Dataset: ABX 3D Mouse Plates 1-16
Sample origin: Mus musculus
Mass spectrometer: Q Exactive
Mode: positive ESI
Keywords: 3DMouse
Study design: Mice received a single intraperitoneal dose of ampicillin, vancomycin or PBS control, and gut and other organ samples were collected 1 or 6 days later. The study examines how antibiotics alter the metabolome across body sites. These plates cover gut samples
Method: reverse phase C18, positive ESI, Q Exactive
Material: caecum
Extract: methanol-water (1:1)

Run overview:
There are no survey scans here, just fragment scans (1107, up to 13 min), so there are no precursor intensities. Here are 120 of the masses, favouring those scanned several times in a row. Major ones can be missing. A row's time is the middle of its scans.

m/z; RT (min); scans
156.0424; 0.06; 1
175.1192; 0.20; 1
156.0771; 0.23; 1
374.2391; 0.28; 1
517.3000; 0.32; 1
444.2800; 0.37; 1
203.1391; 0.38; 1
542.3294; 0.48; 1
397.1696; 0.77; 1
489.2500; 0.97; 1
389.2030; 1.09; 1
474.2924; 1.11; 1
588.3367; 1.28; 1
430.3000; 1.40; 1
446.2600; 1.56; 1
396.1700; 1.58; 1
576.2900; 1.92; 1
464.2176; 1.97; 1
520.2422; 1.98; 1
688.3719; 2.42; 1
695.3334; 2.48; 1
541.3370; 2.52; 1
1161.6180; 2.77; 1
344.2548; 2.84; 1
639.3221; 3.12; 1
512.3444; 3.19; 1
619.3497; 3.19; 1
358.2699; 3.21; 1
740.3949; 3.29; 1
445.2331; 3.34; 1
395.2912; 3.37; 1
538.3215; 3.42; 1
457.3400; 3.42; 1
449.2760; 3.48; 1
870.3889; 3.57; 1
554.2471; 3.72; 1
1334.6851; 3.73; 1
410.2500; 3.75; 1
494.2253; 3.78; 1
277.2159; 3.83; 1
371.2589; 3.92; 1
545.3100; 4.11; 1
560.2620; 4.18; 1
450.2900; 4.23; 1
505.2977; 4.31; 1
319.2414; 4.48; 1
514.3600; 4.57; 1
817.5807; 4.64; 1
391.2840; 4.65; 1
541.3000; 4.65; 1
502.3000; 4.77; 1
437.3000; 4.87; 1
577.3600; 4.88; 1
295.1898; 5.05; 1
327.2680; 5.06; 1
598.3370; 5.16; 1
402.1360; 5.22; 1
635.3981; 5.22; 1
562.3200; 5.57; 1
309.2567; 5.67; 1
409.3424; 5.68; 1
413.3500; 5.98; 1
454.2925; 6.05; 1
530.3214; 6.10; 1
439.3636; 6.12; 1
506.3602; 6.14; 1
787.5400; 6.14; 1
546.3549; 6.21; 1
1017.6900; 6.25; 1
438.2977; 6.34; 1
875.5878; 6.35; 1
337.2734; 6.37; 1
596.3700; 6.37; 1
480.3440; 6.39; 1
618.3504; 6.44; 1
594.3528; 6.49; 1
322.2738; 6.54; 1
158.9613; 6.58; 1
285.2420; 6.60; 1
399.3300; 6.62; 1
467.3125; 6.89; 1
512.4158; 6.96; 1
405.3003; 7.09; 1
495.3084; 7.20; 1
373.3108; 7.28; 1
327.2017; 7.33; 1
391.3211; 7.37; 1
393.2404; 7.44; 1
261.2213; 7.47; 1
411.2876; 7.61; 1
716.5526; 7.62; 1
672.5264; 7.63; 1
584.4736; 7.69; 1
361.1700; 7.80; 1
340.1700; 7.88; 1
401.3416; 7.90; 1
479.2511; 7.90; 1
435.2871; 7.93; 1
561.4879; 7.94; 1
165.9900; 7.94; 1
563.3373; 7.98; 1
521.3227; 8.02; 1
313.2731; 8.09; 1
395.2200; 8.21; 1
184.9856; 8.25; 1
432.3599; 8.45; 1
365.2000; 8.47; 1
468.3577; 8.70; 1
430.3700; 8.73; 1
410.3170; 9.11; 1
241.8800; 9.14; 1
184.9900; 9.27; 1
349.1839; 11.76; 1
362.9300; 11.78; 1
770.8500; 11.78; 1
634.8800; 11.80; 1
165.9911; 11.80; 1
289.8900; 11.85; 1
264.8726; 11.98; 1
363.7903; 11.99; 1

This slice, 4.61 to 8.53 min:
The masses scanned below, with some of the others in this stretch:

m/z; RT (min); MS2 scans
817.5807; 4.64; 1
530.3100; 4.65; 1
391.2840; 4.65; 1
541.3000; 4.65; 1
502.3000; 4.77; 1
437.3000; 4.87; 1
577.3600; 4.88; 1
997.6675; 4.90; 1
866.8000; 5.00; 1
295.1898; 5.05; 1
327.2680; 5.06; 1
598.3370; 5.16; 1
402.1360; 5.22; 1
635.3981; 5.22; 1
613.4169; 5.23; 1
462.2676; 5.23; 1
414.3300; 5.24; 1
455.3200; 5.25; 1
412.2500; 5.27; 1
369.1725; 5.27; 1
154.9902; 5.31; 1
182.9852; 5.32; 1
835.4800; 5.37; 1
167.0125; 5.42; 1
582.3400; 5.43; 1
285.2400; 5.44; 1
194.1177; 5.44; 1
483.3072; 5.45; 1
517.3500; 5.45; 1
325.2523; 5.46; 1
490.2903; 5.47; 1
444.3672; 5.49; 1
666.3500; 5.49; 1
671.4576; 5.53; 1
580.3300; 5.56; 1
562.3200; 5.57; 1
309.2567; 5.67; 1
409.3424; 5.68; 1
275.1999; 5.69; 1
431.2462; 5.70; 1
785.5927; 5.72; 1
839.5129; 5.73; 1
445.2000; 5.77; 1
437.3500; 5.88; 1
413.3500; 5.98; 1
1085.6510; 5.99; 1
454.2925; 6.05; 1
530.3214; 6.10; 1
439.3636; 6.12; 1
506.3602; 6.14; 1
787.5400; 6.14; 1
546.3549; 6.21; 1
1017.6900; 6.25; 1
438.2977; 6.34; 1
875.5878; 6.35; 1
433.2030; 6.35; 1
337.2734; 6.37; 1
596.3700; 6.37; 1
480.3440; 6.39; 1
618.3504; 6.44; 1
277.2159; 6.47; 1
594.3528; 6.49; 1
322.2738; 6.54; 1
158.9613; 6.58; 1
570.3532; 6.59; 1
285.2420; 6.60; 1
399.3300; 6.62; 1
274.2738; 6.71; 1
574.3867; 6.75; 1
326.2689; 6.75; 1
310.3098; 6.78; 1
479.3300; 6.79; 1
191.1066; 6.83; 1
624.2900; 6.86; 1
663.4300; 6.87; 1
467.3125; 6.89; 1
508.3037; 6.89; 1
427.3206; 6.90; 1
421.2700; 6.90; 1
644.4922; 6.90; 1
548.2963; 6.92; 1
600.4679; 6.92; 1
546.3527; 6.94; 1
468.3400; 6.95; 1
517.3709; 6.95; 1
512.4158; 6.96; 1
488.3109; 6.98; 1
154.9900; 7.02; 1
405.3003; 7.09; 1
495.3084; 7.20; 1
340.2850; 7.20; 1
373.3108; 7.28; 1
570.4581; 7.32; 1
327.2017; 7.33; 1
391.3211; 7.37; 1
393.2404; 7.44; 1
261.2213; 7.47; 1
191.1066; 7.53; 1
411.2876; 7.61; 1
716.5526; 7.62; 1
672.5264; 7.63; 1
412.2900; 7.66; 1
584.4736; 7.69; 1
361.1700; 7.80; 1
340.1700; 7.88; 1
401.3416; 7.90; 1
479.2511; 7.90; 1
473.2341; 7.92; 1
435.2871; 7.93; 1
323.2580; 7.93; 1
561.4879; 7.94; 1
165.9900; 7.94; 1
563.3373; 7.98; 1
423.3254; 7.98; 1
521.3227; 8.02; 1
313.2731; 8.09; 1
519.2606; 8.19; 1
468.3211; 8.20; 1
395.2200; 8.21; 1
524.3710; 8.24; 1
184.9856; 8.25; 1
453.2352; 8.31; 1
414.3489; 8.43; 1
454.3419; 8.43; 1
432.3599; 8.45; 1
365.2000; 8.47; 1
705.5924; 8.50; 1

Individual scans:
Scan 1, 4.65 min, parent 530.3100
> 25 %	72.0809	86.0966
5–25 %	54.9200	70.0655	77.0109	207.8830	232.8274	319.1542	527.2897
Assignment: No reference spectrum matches. Tentative formulas, best first: C30H44NO7+, score 0.12. By mass alone: 86.0966 C5H12N+, 72.0809 C4H10N+, 70.0655 C4H8N+.

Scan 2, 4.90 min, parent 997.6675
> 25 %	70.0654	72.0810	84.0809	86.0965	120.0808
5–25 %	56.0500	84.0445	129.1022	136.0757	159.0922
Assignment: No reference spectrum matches. No confident formula. By mass alone: 120.0808 C8H10N+, 86.0965 C5H12N+, 84.0809 C5H10N+, 72.0810 C4H10N+, 70.0654 C4H8N+.

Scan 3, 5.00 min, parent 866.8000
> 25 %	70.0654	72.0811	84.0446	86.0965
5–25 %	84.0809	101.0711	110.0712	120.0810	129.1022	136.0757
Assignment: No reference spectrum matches. No confident formula. By mass alone: 120.0810 C8H10N+, 86.0965 C5H12N+, 84.0446 C4H6NO+, 72.0811 C4H10N+, 70.0654 C4H8N+.

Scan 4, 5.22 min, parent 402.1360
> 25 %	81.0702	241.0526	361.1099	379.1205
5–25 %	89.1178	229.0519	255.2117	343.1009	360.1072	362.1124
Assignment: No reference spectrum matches. No confident formula. By mass alone: 81.0702 C6H9+.

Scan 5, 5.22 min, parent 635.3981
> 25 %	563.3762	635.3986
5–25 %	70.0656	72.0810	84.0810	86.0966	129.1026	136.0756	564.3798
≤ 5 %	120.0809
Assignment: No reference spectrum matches. No confident formula. By mass alone: 136.0756 C8H10NO+, 86.0966 C5H12N+, 84.0810 C5H10N+, 72.0810 C4H10N+, 70.0656 C4H8N+.

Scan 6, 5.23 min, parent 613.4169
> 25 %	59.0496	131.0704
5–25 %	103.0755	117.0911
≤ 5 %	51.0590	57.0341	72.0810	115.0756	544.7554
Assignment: Best ion formula, uncertain: C30H61O12+. Another ion of the same compound would help confirm this. Confidence 0.89.

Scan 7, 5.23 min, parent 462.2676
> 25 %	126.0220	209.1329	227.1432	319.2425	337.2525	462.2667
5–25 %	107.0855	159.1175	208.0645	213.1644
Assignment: Peaks explained: 337.2525 C24H33O+, 209.1329 C16H17+, 126.0220 C2H8NO3S+. Best ion formula, uncertain: C26H40NO4S+. Confidence 0.64.

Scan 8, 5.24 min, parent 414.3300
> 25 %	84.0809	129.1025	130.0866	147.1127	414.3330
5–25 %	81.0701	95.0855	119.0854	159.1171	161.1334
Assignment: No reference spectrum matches. No confident formula. By mass alone: 147.1127 C6H15N2O2+, 130.0866 C6H12NO2+, 129.1025 C6H13N2O+, 84.0809 C5H10N+, 81.0701 C6H9+.

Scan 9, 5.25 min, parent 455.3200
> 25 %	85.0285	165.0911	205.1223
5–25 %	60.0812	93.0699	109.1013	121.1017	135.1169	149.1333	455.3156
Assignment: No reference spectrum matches. No confident formula. By mass alone: 135.1169 C10H15+, 121.1017 C9H13+, 109.1013 C8H13+, 85.0285 C4H5O2+, 60.0812 C3H10N+.

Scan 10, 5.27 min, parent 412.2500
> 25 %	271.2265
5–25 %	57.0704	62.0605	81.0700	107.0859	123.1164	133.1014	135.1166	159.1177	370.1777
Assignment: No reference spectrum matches. Tentative formulas, best first: C22H38NO4S+, score 0.15. By mass alone: 133.1014 C10H13+, 123.1164 C9H15+, 81.0700 C6H9+, 62.0605 C2H8NO+, 57.0704 C4H9+.

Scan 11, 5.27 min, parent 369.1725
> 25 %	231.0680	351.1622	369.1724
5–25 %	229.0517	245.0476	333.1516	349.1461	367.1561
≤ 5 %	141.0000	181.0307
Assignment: Reads as iron adduct ion (FeC18H33O4+). Confidence 0.64.

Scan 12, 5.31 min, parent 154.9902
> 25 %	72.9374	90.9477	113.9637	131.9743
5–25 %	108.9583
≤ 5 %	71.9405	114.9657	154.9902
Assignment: Reads as inorganic or metal-containing ion. Confidence 0.80.

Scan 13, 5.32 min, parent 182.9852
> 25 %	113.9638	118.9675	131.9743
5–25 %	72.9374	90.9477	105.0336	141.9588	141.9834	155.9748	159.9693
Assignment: Reads as inorganic or metal-containing ion. Confidence 0.80.

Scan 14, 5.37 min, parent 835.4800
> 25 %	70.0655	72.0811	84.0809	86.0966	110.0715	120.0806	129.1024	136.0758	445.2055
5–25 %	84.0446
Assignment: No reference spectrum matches. No confident formula. By mass alone: 120.0806 C8H10N+, 86.0966 C5H12N+, 84.0809 C5H10N+, 72.0811 C4H10N+, 70.0655 C4H8N+.

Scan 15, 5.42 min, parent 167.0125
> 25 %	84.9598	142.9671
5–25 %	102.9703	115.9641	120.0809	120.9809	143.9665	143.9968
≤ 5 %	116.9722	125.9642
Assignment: Reads as calcium adduct ion (CaC5H7N2O2+). Confidence 0.86.

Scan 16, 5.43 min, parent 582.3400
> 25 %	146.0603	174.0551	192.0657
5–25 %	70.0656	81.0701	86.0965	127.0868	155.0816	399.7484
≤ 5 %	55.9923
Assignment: Fragment formulas: 192.0657 C10H10NO3+, 174.0551 C10H8NO2+, 146.0603 C9H8NO+. Best ion formula, uncertain: C34H48NO7+. Confidence 0.51.

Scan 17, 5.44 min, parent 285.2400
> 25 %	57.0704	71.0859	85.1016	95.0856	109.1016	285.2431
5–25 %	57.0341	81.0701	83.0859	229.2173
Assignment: Assigned ions: 71.0859 C5H11+, 57.0704 C4H9+. Best ion formula, uncertain: C17H33O3+. Confidence 0.80.

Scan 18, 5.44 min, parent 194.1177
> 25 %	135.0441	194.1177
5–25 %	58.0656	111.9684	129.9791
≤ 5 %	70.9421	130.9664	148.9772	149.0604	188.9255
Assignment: Assigned product ions: 135.0441 C8H7O2+, 58.0656 C3H8N+. Likely formula C11H16NO2 ([M]+, ion C11H16NO2+). Confidence 0.73.
Ranked candidates for C11H16NO2 [M]+:
- 0.50 (4-carboxyphenyl)methyl-trimethylazanium, C[N+](C)(C)Cc1ccc(C(=O)O)cc1
- 0.50 not listed

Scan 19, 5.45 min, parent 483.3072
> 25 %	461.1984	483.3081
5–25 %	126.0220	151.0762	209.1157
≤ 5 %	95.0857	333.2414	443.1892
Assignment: Best ion formula, uncertain: C28H44NaO5+. This scan alone may not settle the call.

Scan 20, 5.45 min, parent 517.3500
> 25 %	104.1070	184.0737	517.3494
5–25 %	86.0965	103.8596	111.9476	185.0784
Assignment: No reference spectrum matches. No confident formula. By mass alone: 104.1070 C5H14NO+, 86.0965 C5H12N+.

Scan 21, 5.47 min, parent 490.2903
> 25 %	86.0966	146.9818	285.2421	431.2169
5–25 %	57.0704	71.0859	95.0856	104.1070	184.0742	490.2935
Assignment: Fragments: 431.2169 C19H37NaO7P+, 285.2421 C17H33O3+, 146.9818 C2H5NaO4P+, 86.0966 C5H12N+. A weak lead: LPC 14:0, C22H46NO7P, [M+Na]+. Confidence 0.67.

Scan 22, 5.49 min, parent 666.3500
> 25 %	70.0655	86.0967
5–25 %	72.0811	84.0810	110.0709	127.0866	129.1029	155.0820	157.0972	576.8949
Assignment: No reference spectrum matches. No confident formula. By mass alone: 157.0972 C7H13N2O2+, 155.0820 C7H11N2O2+, 86.0967 C5H12N+, 72.0811 C4H10N+, 70.0655 C4H8N+.

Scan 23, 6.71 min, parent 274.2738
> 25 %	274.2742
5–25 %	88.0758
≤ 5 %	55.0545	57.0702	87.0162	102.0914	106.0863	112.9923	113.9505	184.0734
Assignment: Composition C16H36NO2+; not identified further. Confidence 1.00.

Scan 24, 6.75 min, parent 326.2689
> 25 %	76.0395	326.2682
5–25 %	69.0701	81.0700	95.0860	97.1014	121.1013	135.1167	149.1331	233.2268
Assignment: Assigned ions: 95.0860 C7H11+, 81.0700 C6H9+, 76.0395 C2H6NO2+. Probably FA 17:1 amide of glycine, C19H35NO3, as [M+H]+. Confidence 0.76.

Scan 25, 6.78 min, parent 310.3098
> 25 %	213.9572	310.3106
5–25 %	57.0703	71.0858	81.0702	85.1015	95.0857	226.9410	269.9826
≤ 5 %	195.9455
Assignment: Best ion formula, uncertain: C20H40NO+. This scan alone may not settle the call.

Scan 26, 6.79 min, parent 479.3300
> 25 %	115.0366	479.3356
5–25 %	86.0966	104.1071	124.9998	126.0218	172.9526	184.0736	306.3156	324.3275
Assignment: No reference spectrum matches. No confident formula. By mass alone: 104.1071 C5H14NO+, 86.0966 C5H12N+.

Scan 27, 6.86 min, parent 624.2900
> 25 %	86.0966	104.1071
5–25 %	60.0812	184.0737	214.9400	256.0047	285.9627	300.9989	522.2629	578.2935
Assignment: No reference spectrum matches. No confident formula. By mass alone: 104.1071 C5H14NO+, 86.0966 C5H12N+, 60.0812 C3H10N+.

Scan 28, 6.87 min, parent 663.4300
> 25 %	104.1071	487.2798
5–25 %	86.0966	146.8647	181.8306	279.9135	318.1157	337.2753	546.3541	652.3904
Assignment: Best ion formula, uncertain: C31H65N2NaO9P+. Another ion of the same compound would help confirm this. Confidence 0.54.

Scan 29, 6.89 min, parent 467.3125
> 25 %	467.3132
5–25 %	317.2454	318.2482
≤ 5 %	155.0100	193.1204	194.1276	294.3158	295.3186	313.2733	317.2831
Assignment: Best ion formula, uncertain: C28H44NaO4+. This scan alone may not settle the call. Confidence 0.75.

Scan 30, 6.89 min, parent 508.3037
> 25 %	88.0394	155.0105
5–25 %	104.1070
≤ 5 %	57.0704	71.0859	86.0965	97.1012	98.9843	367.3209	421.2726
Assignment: Assigned ions: 367.3209 C23H43O3+, 155.0105 C3H8O5P+, 104.1070 C5H14NO+, 88.0394 C3H6NO2+. Best ion formula, uncertain: C24H47NO8P+. Confidence 0.81. Class: Glycerophospholipids.

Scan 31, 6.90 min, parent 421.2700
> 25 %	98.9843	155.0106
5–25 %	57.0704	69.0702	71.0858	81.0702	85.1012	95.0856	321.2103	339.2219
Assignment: Assigned ions: 155.0106 C3H8O5P+, 98.9843 H4O4P+, 71.0858 C5H11+. Best ion formula, uncertain: C21H42O6P+. Confidence 0.74.
Ranked candidates for C21H41O6P [M+H]+:
- 0.41 CPA(18:0/0:0), CCCCCCCCCCCCCCCCCC(=O)OCC1COP(=O)(O)O1
- 0.59 not listed

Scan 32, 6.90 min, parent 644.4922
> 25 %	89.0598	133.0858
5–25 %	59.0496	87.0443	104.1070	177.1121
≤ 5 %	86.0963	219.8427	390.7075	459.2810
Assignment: Fragments: 459.2810 C20H43O11+, 177.1121 C8H17O4+, 133.0858 C6H13O3+, 89.0598 C4H9O2+, 87.0443 C4H7O2+, 59.0496 C3H7O+. Likely formula C32H66O11 ([M+NH4]+, ion C32H70NO11+). Confidence 0.87. Class: Organooxygen compounds.
Ranked candidates for C32H66O11 [M+NH4]+:
- 0.37 CCCCCCCCCCCCOCCOCCOCCOCCOCCOCCOCCOCCOCCOCCO
- 0.06 CC(C)CC(C)CC(CC(C)C)OCCOCCOCCOCCOCCOCCOCCOCCOCCOCCO
- 0.04 CCCCCCCCCCC(C)OCCOCCOCCOCCOCCOCCOCCOCCOCCOCCO (in silico)
- 0.53 not listed

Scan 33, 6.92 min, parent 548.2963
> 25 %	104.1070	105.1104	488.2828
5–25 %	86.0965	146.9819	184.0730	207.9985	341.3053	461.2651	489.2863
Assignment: Fragments: 104.1070 C5H14NO+, 86.0965 C5H12N+. A weak lead: LPS 18:0, C24H48NO9P, [M+Na]+. Confidence 0.65.

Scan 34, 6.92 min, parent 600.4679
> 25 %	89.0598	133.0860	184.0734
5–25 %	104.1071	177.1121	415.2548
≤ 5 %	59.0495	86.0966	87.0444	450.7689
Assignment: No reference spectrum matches. No confident formula. By mass alone: 133.0860 C6H13O3+, 104.1071 C5H14NO+, 89.0598 C4H9O2+.

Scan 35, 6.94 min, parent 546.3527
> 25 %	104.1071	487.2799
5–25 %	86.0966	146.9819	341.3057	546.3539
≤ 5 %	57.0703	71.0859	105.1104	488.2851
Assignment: Assigned product ions: 487.2799 C23H45NaO7P+, 104.1071 C5H14NO+. Likely formula C26H54NO7P ([M+Na]+, ion C26H54NNaO7P+). Confidence 0.99. Class: Glycerophospholipids.

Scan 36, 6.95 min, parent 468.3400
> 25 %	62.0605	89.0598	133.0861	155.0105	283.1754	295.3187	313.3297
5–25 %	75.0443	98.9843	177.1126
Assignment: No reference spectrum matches. No confident formula. By mass alone: 133.0861 C6H13O3+, 89.0598 C4H9O2+, 75.0443 C3H7O2+, 62.0605 C2H8NO+.

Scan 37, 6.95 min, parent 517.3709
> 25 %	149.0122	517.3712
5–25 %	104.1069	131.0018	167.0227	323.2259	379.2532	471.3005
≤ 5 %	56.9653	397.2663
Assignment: Composition C26H54NaO8+; not identified further. Another ion of the same compound would help confirm this.

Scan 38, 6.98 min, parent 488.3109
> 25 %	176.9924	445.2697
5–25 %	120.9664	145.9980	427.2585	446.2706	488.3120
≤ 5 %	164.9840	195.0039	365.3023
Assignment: Fragment formulas: 445.2697 C21H43NaO6P+, 176.9924 C3H7NaO5P+. Probably LPE O-18:1, C23H48NO6P, as [M+Na]+. Confidence 0.72.

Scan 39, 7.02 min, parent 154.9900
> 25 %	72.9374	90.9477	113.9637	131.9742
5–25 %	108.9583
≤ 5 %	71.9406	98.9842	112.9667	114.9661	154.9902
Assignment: Reads as inorganic or metal-containing ion. Confidence 0.80.

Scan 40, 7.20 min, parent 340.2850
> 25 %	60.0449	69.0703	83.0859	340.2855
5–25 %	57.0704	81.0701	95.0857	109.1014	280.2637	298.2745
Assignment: Assigned product ions: 109.1014 C8H13+, 95.0857 C7H11+, 83.0859 C6H11+, 81.0701 C6H9+, 69.0703 C5H9+, 57.0704 C4H9+. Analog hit: MG 18:1 | [M+H-H2O]+ | delta +0.9952 | +N -CH. That gives C20H38NO3+. The formula is firmer than the structure.

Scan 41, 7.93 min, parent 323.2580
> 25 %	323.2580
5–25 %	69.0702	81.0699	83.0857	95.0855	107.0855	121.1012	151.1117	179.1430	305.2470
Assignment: Assigned product ions: 305.2470 C20H33O2+, 179.1430 C12H19O+, 151.1117 C10H15O+, 107.0855 C8H11+, 95.0855 C7H11+, 81.0699 C6H9+. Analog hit: FA 18:1;O2 | [M+H-H2O]+ | delta +26.0157 | +C2H2. That gives C20H35O3+. The formula is firmer than the structure.

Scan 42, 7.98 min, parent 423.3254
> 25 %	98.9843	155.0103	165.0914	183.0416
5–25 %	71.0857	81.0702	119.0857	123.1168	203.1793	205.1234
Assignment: Composition C29H43O2+; not identified further. Confidence 0.94. Class: Prenol lipids. This scan alone may not settle the call.
Ranked candidates:
- 0.18 CC(C)=CCCC(C)=CC=CC(C)=CCCC1(C)CCc2c(C)c(O)c(C)c(C)c2O1 as [M+H]+
- 0.17 Vatiquinone, CC(C)=CCCC(C)=CCCC(C)=CCCC(C)(O)CCC1=C(C)C(=O)C(C)=C(C)C1=O as [M+H-H2O]+
- 0.65 not listed

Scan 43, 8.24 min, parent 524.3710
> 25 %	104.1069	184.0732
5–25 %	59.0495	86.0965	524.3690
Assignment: Fragments: 184.0732 C5H15NO4P+, 104.1069 C5H14NO+, 86.0965 C5H12N+, 59.0495 C3H7O+. Composition C26H55NO7P+; not identified further. Confidence 1.00. Class: Glycerophospholipids.

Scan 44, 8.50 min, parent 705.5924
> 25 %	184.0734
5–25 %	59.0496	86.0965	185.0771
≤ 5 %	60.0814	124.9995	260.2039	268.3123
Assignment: Peaks explained: 184.0734 C5H15NO4P+, 86.0965 C5H12N+. Fragments are those of a sphingomyelin. Mass fits SM 34:0;O2, C39H81N2O6P, as [M+H]+.

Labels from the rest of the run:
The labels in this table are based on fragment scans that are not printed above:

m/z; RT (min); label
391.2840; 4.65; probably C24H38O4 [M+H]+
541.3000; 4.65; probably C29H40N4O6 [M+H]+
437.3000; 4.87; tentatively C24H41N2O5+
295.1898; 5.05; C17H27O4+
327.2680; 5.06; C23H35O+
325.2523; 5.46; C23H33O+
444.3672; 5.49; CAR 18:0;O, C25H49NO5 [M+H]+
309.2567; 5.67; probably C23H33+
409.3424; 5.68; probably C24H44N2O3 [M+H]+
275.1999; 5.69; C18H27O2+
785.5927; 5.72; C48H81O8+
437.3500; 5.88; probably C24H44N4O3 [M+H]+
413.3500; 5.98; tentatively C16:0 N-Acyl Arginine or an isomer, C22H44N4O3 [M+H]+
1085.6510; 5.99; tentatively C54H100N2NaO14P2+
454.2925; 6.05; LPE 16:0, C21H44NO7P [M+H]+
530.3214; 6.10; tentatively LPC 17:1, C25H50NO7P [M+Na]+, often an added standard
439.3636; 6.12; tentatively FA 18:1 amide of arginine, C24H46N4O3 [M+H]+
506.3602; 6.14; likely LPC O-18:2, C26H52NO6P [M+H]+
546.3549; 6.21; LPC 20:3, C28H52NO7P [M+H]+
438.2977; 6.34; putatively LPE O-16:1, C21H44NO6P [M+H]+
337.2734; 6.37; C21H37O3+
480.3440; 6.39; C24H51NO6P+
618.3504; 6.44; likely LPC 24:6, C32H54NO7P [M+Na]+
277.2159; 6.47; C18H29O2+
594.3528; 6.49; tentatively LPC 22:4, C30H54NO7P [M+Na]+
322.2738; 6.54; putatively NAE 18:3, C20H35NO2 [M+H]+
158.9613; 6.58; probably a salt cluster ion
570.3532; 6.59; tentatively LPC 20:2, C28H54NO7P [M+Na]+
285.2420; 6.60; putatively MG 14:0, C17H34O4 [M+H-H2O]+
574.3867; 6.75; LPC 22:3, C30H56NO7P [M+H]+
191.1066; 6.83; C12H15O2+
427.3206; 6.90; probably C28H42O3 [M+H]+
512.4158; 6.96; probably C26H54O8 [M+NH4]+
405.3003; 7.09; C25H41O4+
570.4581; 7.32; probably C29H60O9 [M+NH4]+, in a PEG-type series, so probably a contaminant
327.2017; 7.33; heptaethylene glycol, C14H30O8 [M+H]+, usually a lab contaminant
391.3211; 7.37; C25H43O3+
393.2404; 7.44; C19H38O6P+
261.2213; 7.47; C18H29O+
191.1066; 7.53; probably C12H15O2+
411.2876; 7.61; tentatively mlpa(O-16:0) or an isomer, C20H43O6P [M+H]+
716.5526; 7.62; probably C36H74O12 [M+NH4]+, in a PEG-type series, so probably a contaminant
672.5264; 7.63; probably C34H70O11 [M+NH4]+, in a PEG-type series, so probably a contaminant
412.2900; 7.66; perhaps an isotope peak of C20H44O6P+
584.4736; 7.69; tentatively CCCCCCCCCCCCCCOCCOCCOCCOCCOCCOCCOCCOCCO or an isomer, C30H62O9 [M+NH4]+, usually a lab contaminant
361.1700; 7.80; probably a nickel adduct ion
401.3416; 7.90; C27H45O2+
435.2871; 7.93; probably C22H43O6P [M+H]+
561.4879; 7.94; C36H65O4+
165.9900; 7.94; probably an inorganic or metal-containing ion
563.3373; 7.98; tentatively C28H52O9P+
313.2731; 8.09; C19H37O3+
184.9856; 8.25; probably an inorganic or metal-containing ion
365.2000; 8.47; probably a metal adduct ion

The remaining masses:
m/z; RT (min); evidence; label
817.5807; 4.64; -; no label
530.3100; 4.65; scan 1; no label
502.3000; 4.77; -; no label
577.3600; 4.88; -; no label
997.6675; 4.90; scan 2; no label
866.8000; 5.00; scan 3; no label
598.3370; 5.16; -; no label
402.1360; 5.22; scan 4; no label
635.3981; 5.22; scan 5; no label
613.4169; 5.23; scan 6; tentatively C30H61O12+
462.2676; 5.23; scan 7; tentatively C26H40NO4S+
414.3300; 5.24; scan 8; no label
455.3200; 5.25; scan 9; no label
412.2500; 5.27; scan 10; no label
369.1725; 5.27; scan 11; probably an iron adduct ion
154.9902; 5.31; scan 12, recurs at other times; probably an inorganic or metal-containing ion (perhaps background, or a peak's tail)
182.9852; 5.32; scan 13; probably an inorganic or metal-containing ion
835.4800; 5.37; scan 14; no label
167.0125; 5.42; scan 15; probably a calcium adduct ion
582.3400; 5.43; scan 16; tentatively C34H48NO7+
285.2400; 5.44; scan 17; tentatively C17H33O3+
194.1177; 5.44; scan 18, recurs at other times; probably C11H16NO2 [M]+ (perhaps background, or a peak's tail)
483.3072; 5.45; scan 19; tentatively C28H44NaO5+
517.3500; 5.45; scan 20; no label
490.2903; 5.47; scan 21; tentatively LPC 14:0, C22H46NO7P [M+Na]+
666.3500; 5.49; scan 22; no label
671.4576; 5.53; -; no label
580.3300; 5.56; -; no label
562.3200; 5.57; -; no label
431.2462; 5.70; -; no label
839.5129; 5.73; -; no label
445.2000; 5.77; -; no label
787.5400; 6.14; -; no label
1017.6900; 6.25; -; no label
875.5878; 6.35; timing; probably [2M+H]+ of the molecule that gives 438.2977 (putatively LPE O-16:1)
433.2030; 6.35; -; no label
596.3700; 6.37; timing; probably [M+H]+ of the molecule that gives 618.3504 (likely LPC 24:6)
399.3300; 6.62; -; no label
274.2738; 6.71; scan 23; C16H36NO2+
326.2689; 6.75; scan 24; likely FA 17:1 amide of glycine, C19H35NO3 [M+H]+
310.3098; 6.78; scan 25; tentatively C20H40NO+
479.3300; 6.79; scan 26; no label
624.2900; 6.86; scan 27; no label
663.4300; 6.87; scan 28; tentatively C31H65N2NaO9P+
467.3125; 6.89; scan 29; tentatively C28H44NaO4+
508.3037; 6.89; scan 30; tentatively C24H47NO8P+
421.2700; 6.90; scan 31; tentatively C21H42O6P+
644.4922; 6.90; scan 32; probably C32H66O11 [M+NH4]+
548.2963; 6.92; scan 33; tentatively LPS 18:0, C24H48NO9P [M+Na]+
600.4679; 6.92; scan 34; no label
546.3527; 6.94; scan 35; probably C26H54NO7P [M+Na]+
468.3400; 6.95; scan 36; no label
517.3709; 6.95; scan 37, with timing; probably [M+Na]+ of the molecule that gives 512.4158 (C26H54O8)
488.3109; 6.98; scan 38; likely LPE O-18:1, C23H48NO6P [M+Na]+
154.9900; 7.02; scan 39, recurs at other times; probably an inorganic or metal-containing ion (perhaps background, or a peak's tail)
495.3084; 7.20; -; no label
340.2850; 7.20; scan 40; C20H38NO3+
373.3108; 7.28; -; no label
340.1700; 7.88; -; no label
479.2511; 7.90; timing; probably [M+2Na-H]+ of the molecule that gives 435.2871 (C22H43O6P)
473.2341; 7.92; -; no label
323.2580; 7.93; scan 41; C20H35O3+
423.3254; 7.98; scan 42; probably C29H43O2+
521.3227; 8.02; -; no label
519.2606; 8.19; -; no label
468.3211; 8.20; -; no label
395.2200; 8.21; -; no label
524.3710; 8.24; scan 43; C26H55NO7P+
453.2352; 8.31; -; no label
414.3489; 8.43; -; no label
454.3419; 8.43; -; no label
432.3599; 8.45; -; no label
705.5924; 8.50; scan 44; SM 34:0;O2, C39H81N2O6P [M+H]+

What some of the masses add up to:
- At 6.34 min, 2 masses probably come from one molecule, putatively LPE O-16:1 (C21H44NO6P): 438.2977 [M+H]+ and 875.5878 [2M+H]+.
- At 6.44 min, 2 masses probably come from one molecule, likely LPC 24:6 (C32H54NO7P): 618.3504 [M+Na]+ and 596.3700 [M+H]+.
- At 6.96 min, 2 masses probably come from one molecule, C26H54O8: 512.4158 [M+NH4]+ and 517.3709 [M+Na]+.
- At 7.93 min, 2 masses probably come from one molecule, C22H43O6P: 435.2871 [M+H]+ and 479.2511 [M+2Na-H]+.